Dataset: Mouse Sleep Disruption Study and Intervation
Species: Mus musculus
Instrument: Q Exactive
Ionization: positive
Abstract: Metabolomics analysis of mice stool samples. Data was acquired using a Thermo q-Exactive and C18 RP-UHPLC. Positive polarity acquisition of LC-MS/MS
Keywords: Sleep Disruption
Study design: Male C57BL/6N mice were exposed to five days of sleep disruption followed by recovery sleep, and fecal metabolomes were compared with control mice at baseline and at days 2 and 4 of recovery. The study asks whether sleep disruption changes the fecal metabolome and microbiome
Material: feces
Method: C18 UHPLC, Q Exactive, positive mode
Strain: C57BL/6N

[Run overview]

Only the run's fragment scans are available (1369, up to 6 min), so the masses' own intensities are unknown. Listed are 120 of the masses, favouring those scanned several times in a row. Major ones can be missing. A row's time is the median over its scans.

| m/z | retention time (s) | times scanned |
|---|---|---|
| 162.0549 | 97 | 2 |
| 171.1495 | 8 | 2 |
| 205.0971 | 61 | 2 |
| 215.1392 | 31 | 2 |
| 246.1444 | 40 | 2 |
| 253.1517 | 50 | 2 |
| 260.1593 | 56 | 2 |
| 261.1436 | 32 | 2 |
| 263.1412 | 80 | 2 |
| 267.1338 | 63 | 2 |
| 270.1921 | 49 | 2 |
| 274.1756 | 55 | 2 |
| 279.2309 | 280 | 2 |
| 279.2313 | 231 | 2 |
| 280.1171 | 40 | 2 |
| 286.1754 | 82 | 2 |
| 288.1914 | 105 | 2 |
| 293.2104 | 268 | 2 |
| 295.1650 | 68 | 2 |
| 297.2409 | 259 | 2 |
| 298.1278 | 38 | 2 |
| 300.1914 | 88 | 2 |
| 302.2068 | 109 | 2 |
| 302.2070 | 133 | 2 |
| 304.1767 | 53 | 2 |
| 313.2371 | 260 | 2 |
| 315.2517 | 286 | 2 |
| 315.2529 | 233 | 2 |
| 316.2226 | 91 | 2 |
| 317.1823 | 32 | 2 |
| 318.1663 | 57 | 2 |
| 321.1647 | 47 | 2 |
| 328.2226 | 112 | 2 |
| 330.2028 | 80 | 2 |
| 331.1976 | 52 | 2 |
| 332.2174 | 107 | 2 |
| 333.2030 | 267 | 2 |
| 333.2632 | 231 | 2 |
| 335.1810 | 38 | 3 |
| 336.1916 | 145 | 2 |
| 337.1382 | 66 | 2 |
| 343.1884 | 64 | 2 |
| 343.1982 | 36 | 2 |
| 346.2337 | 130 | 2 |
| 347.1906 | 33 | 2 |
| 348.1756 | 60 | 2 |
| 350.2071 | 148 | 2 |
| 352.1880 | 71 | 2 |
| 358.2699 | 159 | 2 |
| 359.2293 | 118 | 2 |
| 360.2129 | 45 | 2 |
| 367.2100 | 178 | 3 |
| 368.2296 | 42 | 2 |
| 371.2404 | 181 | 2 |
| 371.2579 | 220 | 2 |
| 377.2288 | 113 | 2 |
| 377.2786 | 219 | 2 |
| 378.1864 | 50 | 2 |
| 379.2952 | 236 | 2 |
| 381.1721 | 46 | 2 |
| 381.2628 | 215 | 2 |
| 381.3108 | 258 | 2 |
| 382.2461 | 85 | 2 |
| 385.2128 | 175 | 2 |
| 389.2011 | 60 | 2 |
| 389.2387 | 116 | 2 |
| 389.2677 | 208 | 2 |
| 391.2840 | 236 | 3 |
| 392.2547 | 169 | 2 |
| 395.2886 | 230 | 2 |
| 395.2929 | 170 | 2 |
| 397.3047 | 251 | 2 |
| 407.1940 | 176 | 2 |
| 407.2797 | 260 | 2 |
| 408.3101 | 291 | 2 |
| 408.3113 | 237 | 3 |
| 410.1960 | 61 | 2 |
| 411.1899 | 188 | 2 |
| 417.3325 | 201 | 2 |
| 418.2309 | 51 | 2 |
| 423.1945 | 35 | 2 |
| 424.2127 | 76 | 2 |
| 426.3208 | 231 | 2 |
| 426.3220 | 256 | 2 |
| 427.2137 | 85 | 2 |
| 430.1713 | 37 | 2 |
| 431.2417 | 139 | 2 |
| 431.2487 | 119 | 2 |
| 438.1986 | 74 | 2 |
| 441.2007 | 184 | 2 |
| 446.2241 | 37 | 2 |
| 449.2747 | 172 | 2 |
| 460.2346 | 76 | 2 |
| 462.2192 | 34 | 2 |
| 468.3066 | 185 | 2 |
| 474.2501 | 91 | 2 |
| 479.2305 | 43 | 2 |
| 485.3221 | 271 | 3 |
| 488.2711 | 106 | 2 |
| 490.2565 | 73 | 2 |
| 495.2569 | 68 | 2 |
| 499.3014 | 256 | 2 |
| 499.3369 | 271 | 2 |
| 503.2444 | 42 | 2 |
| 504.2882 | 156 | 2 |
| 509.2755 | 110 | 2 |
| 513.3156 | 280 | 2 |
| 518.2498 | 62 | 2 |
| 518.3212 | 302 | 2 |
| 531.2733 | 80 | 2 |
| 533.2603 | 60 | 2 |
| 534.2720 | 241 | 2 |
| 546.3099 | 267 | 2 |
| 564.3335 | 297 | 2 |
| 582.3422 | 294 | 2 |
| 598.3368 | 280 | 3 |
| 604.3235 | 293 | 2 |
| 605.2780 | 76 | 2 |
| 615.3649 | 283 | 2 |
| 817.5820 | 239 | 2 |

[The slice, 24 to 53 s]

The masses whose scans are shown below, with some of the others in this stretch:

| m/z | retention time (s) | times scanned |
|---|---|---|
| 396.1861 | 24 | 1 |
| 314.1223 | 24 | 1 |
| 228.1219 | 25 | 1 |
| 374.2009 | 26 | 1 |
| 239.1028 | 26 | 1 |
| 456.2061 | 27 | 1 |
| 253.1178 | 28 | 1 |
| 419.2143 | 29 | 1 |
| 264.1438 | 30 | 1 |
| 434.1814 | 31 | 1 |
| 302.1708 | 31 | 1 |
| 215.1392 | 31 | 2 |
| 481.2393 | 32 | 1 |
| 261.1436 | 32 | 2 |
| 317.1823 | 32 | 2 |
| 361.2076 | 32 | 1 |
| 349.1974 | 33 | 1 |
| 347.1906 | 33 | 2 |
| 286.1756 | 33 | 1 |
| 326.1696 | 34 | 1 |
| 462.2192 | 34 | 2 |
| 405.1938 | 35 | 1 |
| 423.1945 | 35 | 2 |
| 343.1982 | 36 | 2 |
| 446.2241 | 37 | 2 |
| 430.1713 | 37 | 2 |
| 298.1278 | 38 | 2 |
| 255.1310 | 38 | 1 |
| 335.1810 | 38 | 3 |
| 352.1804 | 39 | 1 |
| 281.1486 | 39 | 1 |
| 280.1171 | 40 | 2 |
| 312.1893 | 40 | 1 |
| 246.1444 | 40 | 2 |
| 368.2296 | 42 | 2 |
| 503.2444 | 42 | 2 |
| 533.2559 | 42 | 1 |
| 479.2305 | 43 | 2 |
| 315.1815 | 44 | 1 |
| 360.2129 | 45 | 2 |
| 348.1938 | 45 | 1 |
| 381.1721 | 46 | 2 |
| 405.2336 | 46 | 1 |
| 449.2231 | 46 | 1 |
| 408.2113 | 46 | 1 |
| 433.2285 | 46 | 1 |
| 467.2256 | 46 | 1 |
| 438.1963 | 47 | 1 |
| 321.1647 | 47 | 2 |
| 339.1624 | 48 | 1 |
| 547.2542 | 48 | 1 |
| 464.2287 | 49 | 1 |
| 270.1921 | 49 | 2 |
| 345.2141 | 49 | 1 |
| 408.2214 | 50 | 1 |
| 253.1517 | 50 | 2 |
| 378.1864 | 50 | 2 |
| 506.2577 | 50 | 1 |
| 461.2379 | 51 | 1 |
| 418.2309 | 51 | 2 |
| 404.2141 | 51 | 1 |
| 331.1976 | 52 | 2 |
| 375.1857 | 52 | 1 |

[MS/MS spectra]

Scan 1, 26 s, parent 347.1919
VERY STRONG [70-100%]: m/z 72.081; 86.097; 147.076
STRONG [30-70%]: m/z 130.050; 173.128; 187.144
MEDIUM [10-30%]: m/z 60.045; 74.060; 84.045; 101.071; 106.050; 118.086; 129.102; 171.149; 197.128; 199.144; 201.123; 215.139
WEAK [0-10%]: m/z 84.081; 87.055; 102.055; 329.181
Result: Likely formula C14H26N4O6 ([M+H]+, ion C14H27N4O6+). Estimated probability 0.95.
Peak assignments: 60.045 C2H6NO+; 72.081 C4H10N+; 74.060 C3H8NO+; 84.045 C4H6NO+; 84.081 C5H10N+; 86.097 C5H12N+; 87.055 C3H7N2O+; 101.071 C4H9N2O+; 102.055 C4H8NO2+; 106.050 C3H8NO3+; 118.086 C5H12NO2+; 130.050 C5H8NO3+; 147.076 C5H11N2O3+; 171.149 C9H19N2O+; 173.128 C8H17N2O2+; 187.144 C9H19N2O2+; 197.128 C10H17N2O2+; 199.144 C10H19N2O2+; 201.123 C9H17N2O3+; 215.139 C10H19N2O3+; 329.181 C14H25N4O5+ (loss of H2O)
Chance of each structure for C14H26N4O6 [M+H]+: 0.08 Leu-Ser-Gln, CC(C)CC(N)C(=O)NC(CO)C(=O)NC(CCC(N)=O)C(=O)O; 0.06 Ser-Leu-Gln, CC(C)CC(NC(=O)C(N)CO)C(=O)NC(CCC(N)=O)C(=O)O; 0.86 none of these

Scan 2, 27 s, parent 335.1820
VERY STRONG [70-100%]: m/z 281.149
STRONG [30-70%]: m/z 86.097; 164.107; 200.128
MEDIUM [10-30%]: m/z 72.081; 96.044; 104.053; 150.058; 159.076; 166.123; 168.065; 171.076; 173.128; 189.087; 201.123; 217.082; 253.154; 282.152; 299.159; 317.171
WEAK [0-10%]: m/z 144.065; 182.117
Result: Candidate ion formulas, none certain: C14H27N2O7+ 0.46; C15H23N6O3+ 0.13. Neutral losses: H2O to 317.171, C6H10O5 to 173.128. By mass alone: 159.076 C6H11N2O3+, 144.065 C6H10NO3+, 86.097 C5H12N+, 72.081 C4H10N+. Possible markers: 86.097 (leucine or isoleucine immonium).

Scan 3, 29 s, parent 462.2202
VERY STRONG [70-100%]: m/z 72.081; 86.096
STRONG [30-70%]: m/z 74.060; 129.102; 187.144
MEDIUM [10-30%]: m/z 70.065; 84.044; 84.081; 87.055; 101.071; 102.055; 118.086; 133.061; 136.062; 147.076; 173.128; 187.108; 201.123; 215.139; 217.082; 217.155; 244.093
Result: Ion formula probably C18H32N5O9+. Estimated probability 0.72.
Peak assignments: 70.065 C4H8N+; 72.081 C4H10N+; 74.060 C3H8NO+; 84.044 C4H6NO+; 84.081 C5H10N+; 86.096 C5H12N+; 87.055 C3H7N2O+; 101.071 C4H9N2O+; 102.055 C4H8NO2+; 118.086 C5H12NO2+; 133.061 C4H9N2O3+; 136.062 C5H6N5+; 147.076 C5H11N2O3+; 173.128 C8H17N2O2+; 187.108 C8H15N2O3+; 187.144 C9H19N2O2+; 201.123 C9H17N2O3+; 215.139 C10H19N2O3+; 217.082 C8H13N2O5+; 217.155 C10H21N2O3+; 244.093 C9H14N3O5+

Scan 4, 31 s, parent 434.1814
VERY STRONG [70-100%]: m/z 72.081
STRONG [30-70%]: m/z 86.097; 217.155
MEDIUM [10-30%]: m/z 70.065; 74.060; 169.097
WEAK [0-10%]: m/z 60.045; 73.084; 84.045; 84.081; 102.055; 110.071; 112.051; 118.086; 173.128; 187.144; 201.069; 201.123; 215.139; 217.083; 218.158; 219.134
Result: By mass alone: 118.086 C5H12NO2+, 102.055 C4H8NO2+, 86.097 C5H12N+, 84.081 C5H10N+, 84.045 C4H6NO+, 74.060 C3H8NO+, 72.081 C4H10N+, 70.065 C4H8N+, 60.045 C2H6NO+. Possible markers: 86.097 (leucine or isoleucine immonium).

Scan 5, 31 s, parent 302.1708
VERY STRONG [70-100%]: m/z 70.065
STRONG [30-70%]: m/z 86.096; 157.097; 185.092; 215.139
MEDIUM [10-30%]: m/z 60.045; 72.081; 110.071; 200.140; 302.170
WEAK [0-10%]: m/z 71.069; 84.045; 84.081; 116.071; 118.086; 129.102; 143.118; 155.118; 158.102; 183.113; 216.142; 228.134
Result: [M+H]+ of C13H23N3O5; a weak lead is Ser-Pro-Val, CC(C)C(NC(=O)C1CCCN1C(=O)C(N)CO)C(=O)O or something close to it. Estimated probability 0.70. Likely class: Carboxylic acids and derivatives.
Peak assignments: 60.045 C2H6NO+; 70.065 C4H8N+; 72.081 C4H10N+; 84.045 C4H6NO+; 84.081 C5H10N+; 86.096 C5H12N+; 110.071 C5H8N3+; 116.071 C5H10NO2+; 118.086 C5H12NO2+; 143.118 C7H15N2O+; 155.118 C8H15N2O+; 157.097 C7H13N2O2+; 183.113 C9H15N2O2+; 185.092 C8H13N2O3+; 200.140 C9H18N3O2+; 215.139 C10H19N2O3+ (loss of C3H5NO2); 228.134 C10H18N3O3+ (loss of C3H6O2); 302.170 C13H24N3O5+ precursor

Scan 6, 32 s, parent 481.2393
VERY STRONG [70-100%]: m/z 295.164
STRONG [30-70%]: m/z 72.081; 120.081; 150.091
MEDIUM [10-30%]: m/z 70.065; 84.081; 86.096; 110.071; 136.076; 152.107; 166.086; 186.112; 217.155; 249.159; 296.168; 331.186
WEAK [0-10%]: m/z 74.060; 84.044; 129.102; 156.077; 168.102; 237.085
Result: By mass alone: 86.096 C5H12N+, 84.081 C5H10N+, 84.044 C4H6NO+, 74.060 C3H8NO+, 72.081 C4H10N+, 70.065 C4H8N+. Possible markers: 86.096 (leucine or isoleucine immonium).

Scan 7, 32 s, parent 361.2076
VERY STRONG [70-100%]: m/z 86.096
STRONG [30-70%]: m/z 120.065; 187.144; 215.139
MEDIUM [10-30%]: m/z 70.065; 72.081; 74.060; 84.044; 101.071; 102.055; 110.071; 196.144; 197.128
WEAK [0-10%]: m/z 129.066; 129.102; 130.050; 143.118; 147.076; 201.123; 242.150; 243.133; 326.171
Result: [M+H]+ of C15H28N4O6; a weak lead is Leu-Gln-Thr, CC(C)CC(N)C(=O)NC(CCC(N)=O)C(=O)NC(C(=O)O)C(C)O or something close to it. Estimated probability 0.52.
Peak assignments: 70.065 C4H8N+; 72.081 C4H10N+; 74.060 C3H8NO+; 84.044 C4H6NO+; 86.096 C5H12N+; 101.071 C4H9N2O+; 102.055 C4H8NO2+; 110.071 C5H8N3+; 129.066 C5H9N2O2+; 130.050 C5H8NO3+; 143.118 C7H15N2O+; 147.076 C5H11N2O3+; 187.144 C9H19N2O2+; 196.144 C10H18N3O+; 197.128 C10H17N2O2+; 201.123 C9H17N2O3+; 215.139 C10H19N2O3+; 242.150 C11H20N3O3+; 243.133 C11H19N2O4+; 326.171 C15H24N3O5+ (loss of H2O + NH3)
Chance of each structure for C15H28N4O6 [M+H]+: 0.33 Leu-Gln-Thr, CC(C)CC(N)C(=O)NC(CCC(N)=O)C(=O)NC(C(=O)O)C(C)O; 0.05 Leu-Thr-Gln, CC(C)CC(N)C(=O)NC(C(=O)NC(CCC(N)=O)C(=O)O)C(C)O; 0.05 Ile-Gln-Thr, CCC(C)C(N)C(=O)NC(CCC(N)=O)C(=O)NC(C(=O)O)C(C)O; 0.57 none of these

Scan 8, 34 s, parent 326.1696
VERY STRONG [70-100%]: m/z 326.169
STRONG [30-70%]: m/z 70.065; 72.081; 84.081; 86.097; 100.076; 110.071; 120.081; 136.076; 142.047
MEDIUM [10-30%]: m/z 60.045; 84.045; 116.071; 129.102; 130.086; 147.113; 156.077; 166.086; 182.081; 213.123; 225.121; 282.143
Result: Ion formula probably C15H24N3O5+. The call may need more than this one scan. Estimated probability 0.65.
Peak assignments: 60.045 C2H6NO+; 70.065 C4H8N+; 72.081 C4H10N+; 84.045 C4H6NO+; 84.081 C5H10N+; 86.097 C5H12N+; 100.076 C5H10NO+; 110.071 C5H8N3+; 116.071 C5H10NO2+; 130.086 C6H12NO2+; 136.076 C8H10NO+; 147.113 C6H15N2O2+; 156.077 C6H10N3O2+; 166.086 C9H12NO2+; 182.081 C9H12NO3+; 213.123 C10H17N2O3+; 326.169 C15H24N3O5+ precursor

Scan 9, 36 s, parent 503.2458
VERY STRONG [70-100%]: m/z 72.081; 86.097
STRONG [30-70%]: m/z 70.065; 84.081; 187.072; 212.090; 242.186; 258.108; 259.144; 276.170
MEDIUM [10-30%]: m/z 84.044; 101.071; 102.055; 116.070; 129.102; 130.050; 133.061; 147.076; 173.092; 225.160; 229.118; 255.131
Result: By mass alone: 130.050 C5H8NO3+, 116.070 C5H10NO2+, 102.055 C4H8NO2+, 101.071 C4H9N2O+, 86.097 C5H12N+, 84.081 C5H10N+, 84.044 C4H6NO+, 72.081 C4H10N+, 70.065 C4H8N+. Possible markers: 86.097 (leucine or isoleucine immonium), 84.081 (lysine or pipecolate immonium), 84.044 (glutamate or glutamine fragment).

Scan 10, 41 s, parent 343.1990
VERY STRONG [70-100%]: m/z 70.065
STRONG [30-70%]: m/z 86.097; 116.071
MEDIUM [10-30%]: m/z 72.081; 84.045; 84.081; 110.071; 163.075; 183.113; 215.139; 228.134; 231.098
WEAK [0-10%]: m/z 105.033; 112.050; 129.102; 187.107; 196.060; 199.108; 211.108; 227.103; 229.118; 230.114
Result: Elutes with scan 7, and together they fit one molecule, C15H28N4O6, as [M+H]+ there and [M+H-H2O]+ here. Going by this scan only: [M+H]+ of C15H26N4O5; a weak lead is Leu-Asn-Pro, CC(C)CC(N)C(=O)NC(CC(N)=O)C(=O)N1CCCC1C(=O)O or something close to it. Estimated probability 0.52.
Peak assignments: 70.065 C4H8N+; 72.081 C4H10N+; 84.045 C4H6NO+; 84.081 C5H10N+; 86.097 C5H12N+; 105.033 C7H5O+; 110.071 C5H8N3+; 112.050 C4H6N3O+; 116.071 C5H10NO2+; 163.075 C10H11O2+; 183.113 C9H15N2O2+; 187.107 C8H15N2O3+; 196.060 C9H10NO4+; 199.108 C9H15N2O3+; 211.108 C10H15N2O3+; 215.139 C10H19N2O3+; 227.103 C10H15N2O4+; 228.134 C10H18N3O3+; 229.118 C10H17N2O4+; 230.114 C9H16N3O4+; 231.098 C9H15N2O5+
Chance of each structure for C15H26N4O5 [M+H]+: 0.12 Leu-Asn-Pro, CC(C)CC(N)C(=O)NC(CC(N)=O)C(=O)N1CCCC1C(=O)O; 0.06 Ile-Asn-Pro, CCC(C)C(N)C(=O)NC(CC(N)=O)C(=O)N1CCCC1C(=O)O; 0.82 none of these

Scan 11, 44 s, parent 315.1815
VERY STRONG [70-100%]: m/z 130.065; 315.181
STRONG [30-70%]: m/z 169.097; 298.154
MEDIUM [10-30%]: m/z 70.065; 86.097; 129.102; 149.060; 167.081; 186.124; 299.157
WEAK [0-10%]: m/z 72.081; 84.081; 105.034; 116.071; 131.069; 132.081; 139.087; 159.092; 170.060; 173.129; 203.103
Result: Likely formula C17H22N4O2 ([M+H]+, ion C17H23N4O2+). Estimated probability 0.74.
Peak assignments: 70.065 C4H8N+; 72.081 C4H10N+; 84.081 C5H10N+; 86.097 C5H12N+; 116.071 C5H10NO2+; 130.065 C9H8N+; 132.081 C9H10N+; 139.087 C7H11N2O+; 149.060 C9H9O2+; 159.092 C10H11N2+; 167.081 C8H11N2O2+; 169.097 C8H13N2O2+; 170.060 C11H8NO+; 173.129 C8H17N2O2+; 186.124 C8H16N3O2+; 298.154 C17H20N3O2+ (loss of NH3); 315.181 C17H23N4O2+ precursor

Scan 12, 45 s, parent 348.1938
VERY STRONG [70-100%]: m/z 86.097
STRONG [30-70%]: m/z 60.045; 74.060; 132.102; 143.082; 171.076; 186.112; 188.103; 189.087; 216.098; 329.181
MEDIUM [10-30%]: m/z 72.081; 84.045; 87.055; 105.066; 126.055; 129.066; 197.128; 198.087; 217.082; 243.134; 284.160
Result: By mass alone: 129.066 C5H9N2O2+, 105.066 C3H9N2O2+, 87.055 C3H7N2O+, 86.097 C5H12N+, 84.045 C4H6NO+, 74.060 C3H8NO+, 72.081 C4H10N+, 60.045 C2H6NO+. Possible markers: 86.097 (leucine or isoleucine immonium), 84.045 (glutamate or glutamine fragment).

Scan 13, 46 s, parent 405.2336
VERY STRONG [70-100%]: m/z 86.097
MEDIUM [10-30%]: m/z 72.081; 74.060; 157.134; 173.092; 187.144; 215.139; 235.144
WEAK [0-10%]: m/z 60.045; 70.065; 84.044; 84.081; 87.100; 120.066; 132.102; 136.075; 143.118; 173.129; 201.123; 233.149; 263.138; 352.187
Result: Ion formula probably C17H33N4O7+. Estimated probability 0.68.
Peak assignments: 60.045 C2H6NO+; 70.065 C4H8N+; 72.081 C4H10N+; 74.060 C3H8NO+; 84.044 C4H6NO+; 84.081 C5H10N+; 86.097 C5H12N+; 132.102 C6H14NO2+; 136.075 C8H10NO+; 143.118 C7H15N2O+; 157.134 C8H17N2O+; 173.092 C7H13N2O3+; 173.129 C8H17N2O2+; 187.144 C9H19N2O2+; 201.123 C9H17N2O3+; 215.139 C10H19N2O3+; 233.149 C10H21N2O4+; 263.138 C14H19N2O3+; 352.187 C17H26N3O5+ (loss of 2 H2O + NH3)

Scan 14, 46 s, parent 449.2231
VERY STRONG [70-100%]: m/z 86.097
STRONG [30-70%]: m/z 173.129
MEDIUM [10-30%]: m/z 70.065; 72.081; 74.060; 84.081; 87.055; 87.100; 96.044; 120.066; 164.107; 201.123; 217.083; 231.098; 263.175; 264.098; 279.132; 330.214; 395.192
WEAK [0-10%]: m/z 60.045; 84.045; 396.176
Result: Ion formula probably C18H33N4O9+. Estimated probability 0.59.
Peak assignments: 60.045 C2H6NO+; 70.065 C4H8N+; 72.081 C4H10N+; 74.060 C3H8NO+; 84.045 C4H6NO+; 84.081 C5H10N+; 86.097 C5H12N+; 87.055 C3H7N2O+; 96.044 C5H6NO+; 164.107 C10H14NO+; 173.129 C8H17N2O2+; 201.123 C9H17N2O3+; 217.083 C8H13N2O5+; 231.098 C9H15N2O5+; 263.175 C15H23N2O2+; 395.192 C18H27N4O6+ (loss of 3 H2O); 396.176 C18H26N3O7+ (loss of 2 H2O + NH3)

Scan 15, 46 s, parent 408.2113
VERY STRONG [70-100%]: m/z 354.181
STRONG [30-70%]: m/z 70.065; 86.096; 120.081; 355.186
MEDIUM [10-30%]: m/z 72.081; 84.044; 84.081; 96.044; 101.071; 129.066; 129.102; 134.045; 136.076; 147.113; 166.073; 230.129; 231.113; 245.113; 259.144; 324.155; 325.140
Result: Candidate ion formulas, none certain: C20H30N3O6+ 0.08. Neutral losses: 3 H2O to 354.181. By mass alone: 129.066 C5H9N2O2+, 101.071 C4H9N2O+, 86.096 C5H12N+, 84.081 C5H10N+, 84.044 C4H6NO+, 72.081 C4H10N+, 70.065 C4H8N+. Possible markers: 86.096 (leucine or isoleucine immonium), 84.081 (lysine or pipecolate immonium), 70.065 (proline immonium).

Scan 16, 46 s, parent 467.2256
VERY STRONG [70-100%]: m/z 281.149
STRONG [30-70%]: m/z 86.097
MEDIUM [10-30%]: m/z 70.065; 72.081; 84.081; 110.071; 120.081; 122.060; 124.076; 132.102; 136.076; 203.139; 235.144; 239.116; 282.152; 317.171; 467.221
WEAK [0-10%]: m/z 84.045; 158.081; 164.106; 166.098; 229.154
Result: By mass alone: 86.097 C5H12N+, 84.081 C5H10N+, 72.081 C4H10N+, 70.065 C4H8N+. Possible markers: 86.097 (leucine or isoleucine immonium), 70.065 (proline immonium).

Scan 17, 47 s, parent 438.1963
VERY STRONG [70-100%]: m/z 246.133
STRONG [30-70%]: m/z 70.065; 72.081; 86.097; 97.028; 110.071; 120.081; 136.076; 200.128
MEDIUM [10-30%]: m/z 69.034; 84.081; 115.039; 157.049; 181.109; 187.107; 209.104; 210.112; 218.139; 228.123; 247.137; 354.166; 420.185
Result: Neutral losses: H2O to 420.185. By mass alone: 115.039 C5H7O3+, 86.097 C5H12N+, 84.081 C5H10N+, 72.081 C4H10N+, 70.065 C4H8N+, 69.034 C4H5O+. Possible markers: 86.097 (leucine or isoleucine immonium), 70.065 (proline immonium).

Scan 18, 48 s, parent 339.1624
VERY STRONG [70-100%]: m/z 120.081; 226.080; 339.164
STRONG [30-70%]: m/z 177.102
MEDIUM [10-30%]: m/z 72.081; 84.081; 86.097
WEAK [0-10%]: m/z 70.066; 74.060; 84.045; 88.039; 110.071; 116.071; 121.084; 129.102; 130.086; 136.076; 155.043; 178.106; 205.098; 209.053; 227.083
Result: Likely formula C13H24N4O5 ([M+Na]+, ion C13H24N4NaO5+). Estimated probability 0.74.
Peak assignments: 70.066 C4H8N+; 72.081 C4H10N+; 74.060 C3H8NO+; 84.045 C4H6NO+; 84.081 C5H10N+; 86.097 C5H12N+; 88.039 C3H6NO2+; 110.071 C5H8N3+; 130.086 C6H12NO2+; 136.076 C8H10NO+; 155.043 C4H8N2NaO3+; 177.102 C10H13N2O+; 205.098 C11H13N2O2+; 226.080 C7H13N3NaO4+; 339.164 C13H24N4NaO5+ precursor

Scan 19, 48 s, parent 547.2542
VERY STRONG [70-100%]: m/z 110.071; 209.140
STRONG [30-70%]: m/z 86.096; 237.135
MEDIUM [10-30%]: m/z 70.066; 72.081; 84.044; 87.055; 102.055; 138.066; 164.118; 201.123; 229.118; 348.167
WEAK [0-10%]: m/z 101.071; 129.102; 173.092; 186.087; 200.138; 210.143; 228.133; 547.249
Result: Likely formula C25H34N6O8 ([M+H]+, ion C25H35N6O8+). A better scan would help confirm this. Estimated probability 0.72.
Peak assignments: 70.066 C4H8N+; 72.081 C4H10N+; 84.044 C4H6NO+; 86.096 C5H12N+; 87.055 C3H7N2O+; 101.071 C4H9N2O+; 102.055 C4H8NO2+; 110.071 C5H8N3+; 138.066 C6H8N3O+; 164.118 C9H14N3+; 173.092 C7H13N2O3+; 186.087 C7H12N3O3+; 201.123 C9H17N2O3+; 209.140 C10H17N4O+; 228.133 C10H18N3O3+; 229.118 C10H17N2O4+; 547.249 C25H35N6O8+ precursor
Chance of each structure for C25H34N6O8 [M+H]+: 0.11 CC(C)C(NC(=O)C(N)Cc1cnc[nH]1)C(=O)NC(CCC(=O)O)C(=O)NC(Cc1ccc(O)cc1)C(=O)O (in silico); 0.89 none of these

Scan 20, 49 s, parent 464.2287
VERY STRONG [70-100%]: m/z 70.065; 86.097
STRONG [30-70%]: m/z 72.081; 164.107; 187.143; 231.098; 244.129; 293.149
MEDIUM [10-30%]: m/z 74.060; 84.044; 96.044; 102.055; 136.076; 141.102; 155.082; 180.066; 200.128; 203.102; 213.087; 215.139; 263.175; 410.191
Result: By mass alone: 102.055 C4H8NO2+, 86.097 C5H12N+, 84.044 C4H6NO+, 74.060 C3H8NO+, 72.081 C4H10N+, 70.065 C4H8N+. Possible markers: 86.097 (leucine or isoleucine immonium), 84.044 (glutamate or glutamine fragment), 70.065 (proline immonium).

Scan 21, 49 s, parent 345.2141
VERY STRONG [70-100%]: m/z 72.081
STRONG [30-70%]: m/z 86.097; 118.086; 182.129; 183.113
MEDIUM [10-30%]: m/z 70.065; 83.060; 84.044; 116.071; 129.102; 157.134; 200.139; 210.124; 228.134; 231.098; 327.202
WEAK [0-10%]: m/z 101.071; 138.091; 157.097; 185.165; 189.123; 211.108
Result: [M+H]+ of C15H28N4O5; a weak lead is Gln-Val-Val, CC(C)C(NC(=O)C(NC(=O)C(N)CCC(N)=O)C(C)C)C(=O)O or something close to it. Estimated probability 0.51.
Peak assignments: 70.065 C4H8N+; 72.081 C4H10N+; 83.060 C4H7N2+; 84.044 C4H6NO+; 86.097 C5H12N+; 101.071 C4H9N2O+; 116.071 C5H10NO2+; 118.086 C5H12NO2+; 138.091 C8H12NO+; 157.097 C7H13N2O2+; 157.134 C8H17N2O+; 182.129 C9H16N3O+; 183.113 C9H15N2O2+; 185.165 C10H21N2O+; 189.123 C8H17N2O3+; 200.139 C9H18N3O2+; 210.124 C10H16N3O2+; 211.108 C10H15N2O3+; 228.134 C10H18N3O3+; 231.098 C9H15N2O5+; 327.202 C15H27N4O4+ (loss of H2O)
Chance of each structure for C15H28N4O5 [M+H]+: 0.39 Gln-Val-Val, CC(C)C(NC(=O)C(NC(=O)C(N)CCC(N)=O)C(C)C)C(=O)O; 0.61 none of these

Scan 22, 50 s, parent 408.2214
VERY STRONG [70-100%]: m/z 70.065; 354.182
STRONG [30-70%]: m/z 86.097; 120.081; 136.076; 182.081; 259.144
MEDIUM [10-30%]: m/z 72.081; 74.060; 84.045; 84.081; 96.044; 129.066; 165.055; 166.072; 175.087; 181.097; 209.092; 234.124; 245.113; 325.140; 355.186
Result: By mass alone: 129.066 C5H9N2O2+, 86.097 C5H12N+, 84.081 C5H10N+, 84.045 C4H6NO+, 74.060 C3H8NO+, 72.081 C4H10N+, 70.065 C4H8N+. Possible markers: 86.097 (leucine or isoleucine immonium), 84.081 (lysine or pipecolate immonium), 70.065 (proline immonium).

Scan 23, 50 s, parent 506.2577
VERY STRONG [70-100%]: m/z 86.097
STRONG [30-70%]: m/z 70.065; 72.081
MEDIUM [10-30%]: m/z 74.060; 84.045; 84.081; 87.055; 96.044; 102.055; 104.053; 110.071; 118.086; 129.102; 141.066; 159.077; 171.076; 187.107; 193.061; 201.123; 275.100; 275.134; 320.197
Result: Ion formula probably C25H41NNaO6S+. The call may need more than this one scan. Estimated probability 0.55.
Peak assignments: 70.065 C4H8N+; 72.081 C4H10N+; 74.060 C3H8NO+; 84.045 C4H6NO+; 84.081 C5H10N+; 86.097 C5H12N+; 96.044 C5H6NO+; 102.055 C4H8NO2+; 104.053 C4H10NS+; 118.086 C5H12NO2+

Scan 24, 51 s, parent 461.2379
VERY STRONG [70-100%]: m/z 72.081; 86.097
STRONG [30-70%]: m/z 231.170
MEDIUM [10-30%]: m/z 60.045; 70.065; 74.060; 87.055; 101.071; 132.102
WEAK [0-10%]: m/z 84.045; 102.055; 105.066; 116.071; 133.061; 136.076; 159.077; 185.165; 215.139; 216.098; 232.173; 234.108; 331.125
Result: By mass alone: 116.071 C5H10NO2+, 105.066 C3H9N2O2+, 102.055 C4H8NO2+, 101.071 C4H9N2O+, 87.055 C3H7N2O+, 86.097 C5H12N+, 84.045 C4H6NO+, 74.060 C3H8NO+, 72.081 C4H10N+, 70.065 C4H8N+, 60.045 C2H6NO+. Possible markers: 86.097 (leucine or isoleucine immonium).

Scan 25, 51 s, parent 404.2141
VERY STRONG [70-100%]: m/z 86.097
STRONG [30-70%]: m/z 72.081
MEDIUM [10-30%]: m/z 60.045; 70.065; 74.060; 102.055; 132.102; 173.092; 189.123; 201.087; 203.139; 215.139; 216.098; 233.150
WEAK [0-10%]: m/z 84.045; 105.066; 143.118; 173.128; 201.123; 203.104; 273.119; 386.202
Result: By mass alone: 102.055 C4H8NO2+, 86.097 C5H12N+, 84.045 C4H6NO+, 74.060 C3H8NO+, 72.081 C4H10N+, 70.065 C4H8N+, 60.045 C2H6NO+. Possible markers: 86.097 (leucine or isoleucine immonium), 70.065 (proline immonium).

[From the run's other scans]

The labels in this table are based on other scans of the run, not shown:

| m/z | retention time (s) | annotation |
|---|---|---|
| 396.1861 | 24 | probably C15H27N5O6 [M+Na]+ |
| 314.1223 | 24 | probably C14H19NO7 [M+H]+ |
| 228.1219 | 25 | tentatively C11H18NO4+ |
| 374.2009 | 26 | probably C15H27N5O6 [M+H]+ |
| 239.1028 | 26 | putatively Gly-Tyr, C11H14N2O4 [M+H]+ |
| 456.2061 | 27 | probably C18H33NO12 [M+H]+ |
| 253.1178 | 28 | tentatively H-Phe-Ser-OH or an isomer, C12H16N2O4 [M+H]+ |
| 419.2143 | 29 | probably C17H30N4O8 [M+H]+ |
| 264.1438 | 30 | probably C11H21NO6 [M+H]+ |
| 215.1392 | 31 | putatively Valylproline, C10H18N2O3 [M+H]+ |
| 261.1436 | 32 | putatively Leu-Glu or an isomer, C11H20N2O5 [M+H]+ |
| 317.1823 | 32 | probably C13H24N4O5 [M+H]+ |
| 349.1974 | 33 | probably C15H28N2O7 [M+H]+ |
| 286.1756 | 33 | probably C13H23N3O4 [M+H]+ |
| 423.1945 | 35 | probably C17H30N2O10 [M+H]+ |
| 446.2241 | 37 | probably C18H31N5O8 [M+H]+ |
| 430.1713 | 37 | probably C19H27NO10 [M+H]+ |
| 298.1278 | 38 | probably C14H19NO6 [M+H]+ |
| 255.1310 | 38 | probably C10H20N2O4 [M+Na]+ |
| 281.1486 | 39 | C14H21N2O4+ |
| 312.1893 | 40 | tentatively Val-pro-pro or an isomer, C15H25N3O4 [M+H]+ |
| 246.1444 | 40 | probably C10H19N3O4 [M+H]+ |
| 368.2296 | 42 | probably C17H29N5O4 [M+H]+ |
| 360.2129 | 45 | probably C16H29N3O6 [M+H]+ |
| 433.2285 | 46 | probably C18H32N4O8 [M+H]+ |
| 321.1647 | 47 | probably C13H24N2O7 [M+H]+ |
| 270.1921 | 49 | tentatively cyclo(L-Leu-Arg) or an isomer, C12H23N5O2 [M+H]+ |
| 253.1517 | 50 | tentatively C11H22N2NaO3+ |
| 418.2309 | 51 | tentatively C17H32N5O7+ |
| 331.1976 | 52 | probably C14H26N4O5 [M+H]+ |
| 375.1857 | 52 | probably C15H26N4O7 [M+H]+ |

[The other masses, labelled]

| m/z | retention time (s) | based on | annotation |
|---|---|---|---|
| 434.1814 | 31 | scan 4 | unlabelled |
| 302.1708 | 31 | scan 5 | tentatively Ser-Pro-Val or an isomer, C13H23N3O5 [M+H]+ |
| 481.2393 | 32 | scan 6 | unlabelled |
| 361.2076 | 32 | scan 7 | tentatively Leu-Gln-Thr or an isomer, C15H28N4O6 [M+H]+ |
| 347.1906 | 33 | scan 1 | probably C14H26N4O6 [M+H]+ |
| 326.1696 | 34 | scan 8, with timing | probably [M+H-NH3]+ of the molecule that gives 343.1982 (tentatively Leu-Asn-Pro or an isomer) |
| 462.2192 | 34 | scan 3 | tentatively C18H32N5O9+ |
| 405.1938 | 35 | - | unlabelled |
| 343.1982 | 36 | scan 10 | tentatively Leu-Asn-Pro or an isomer, C15H26N4O5 [M+H]+ |
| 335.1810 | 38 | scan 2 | unlabelled |
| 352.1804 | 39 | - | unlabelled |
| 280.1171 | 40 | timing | probably [M+H-H2O]+ of the molecule that gives 298.1278 (C14H19NO6) |
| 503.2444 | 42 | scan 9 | unlabelled |
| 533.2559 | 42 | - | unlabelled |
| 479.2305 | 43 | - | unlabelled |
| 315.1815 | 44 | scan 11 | probably C17H22N4O2 [M+H]+ |
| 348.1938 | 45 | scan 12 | unlabelled |
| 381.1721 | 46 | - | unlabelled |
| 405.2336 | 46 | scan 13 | tentatively C17H33N4O7+ |
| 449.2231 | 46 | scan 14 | tentatively C18H33N4O9+ |
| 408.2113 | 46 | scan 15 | unlabelled |
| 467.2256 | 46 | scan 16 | unlabelled |
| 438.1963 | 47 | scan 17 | unlabelled |
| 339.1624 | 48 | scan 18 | probably C13H24N4O5 [M+Na]+ |
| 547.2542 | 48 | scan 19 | probably C25H34N6O8 [M+H]+ |
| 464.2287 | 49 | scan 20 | unlabelled |
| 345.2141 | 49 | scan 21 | tentatively Gln-Val-Val or an isomer, C15H28N4O5 [M+H]+ |
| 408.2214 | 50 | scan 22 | unlabelled |
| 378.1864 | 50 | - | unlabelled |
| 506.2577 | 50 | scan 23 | tentatively C25H41NNaO6S+ |
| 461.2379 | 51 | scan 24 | unlabelled |
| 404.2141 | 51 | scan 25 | unlabelled |

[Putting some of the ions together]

- At 36 s, 2 masses probably come from one molecule, tentatively Leu-Asn-Pro or an isomer (C15H26N4O5): 343.1982 [M+H]+ and 326.1696 [M+H-NH3]+.
- At 38 s, 2 masses probably come from one molecule, C14H19NO6: 298.1278 [M+H]+ and 280.1171 [M+H-H2O]+.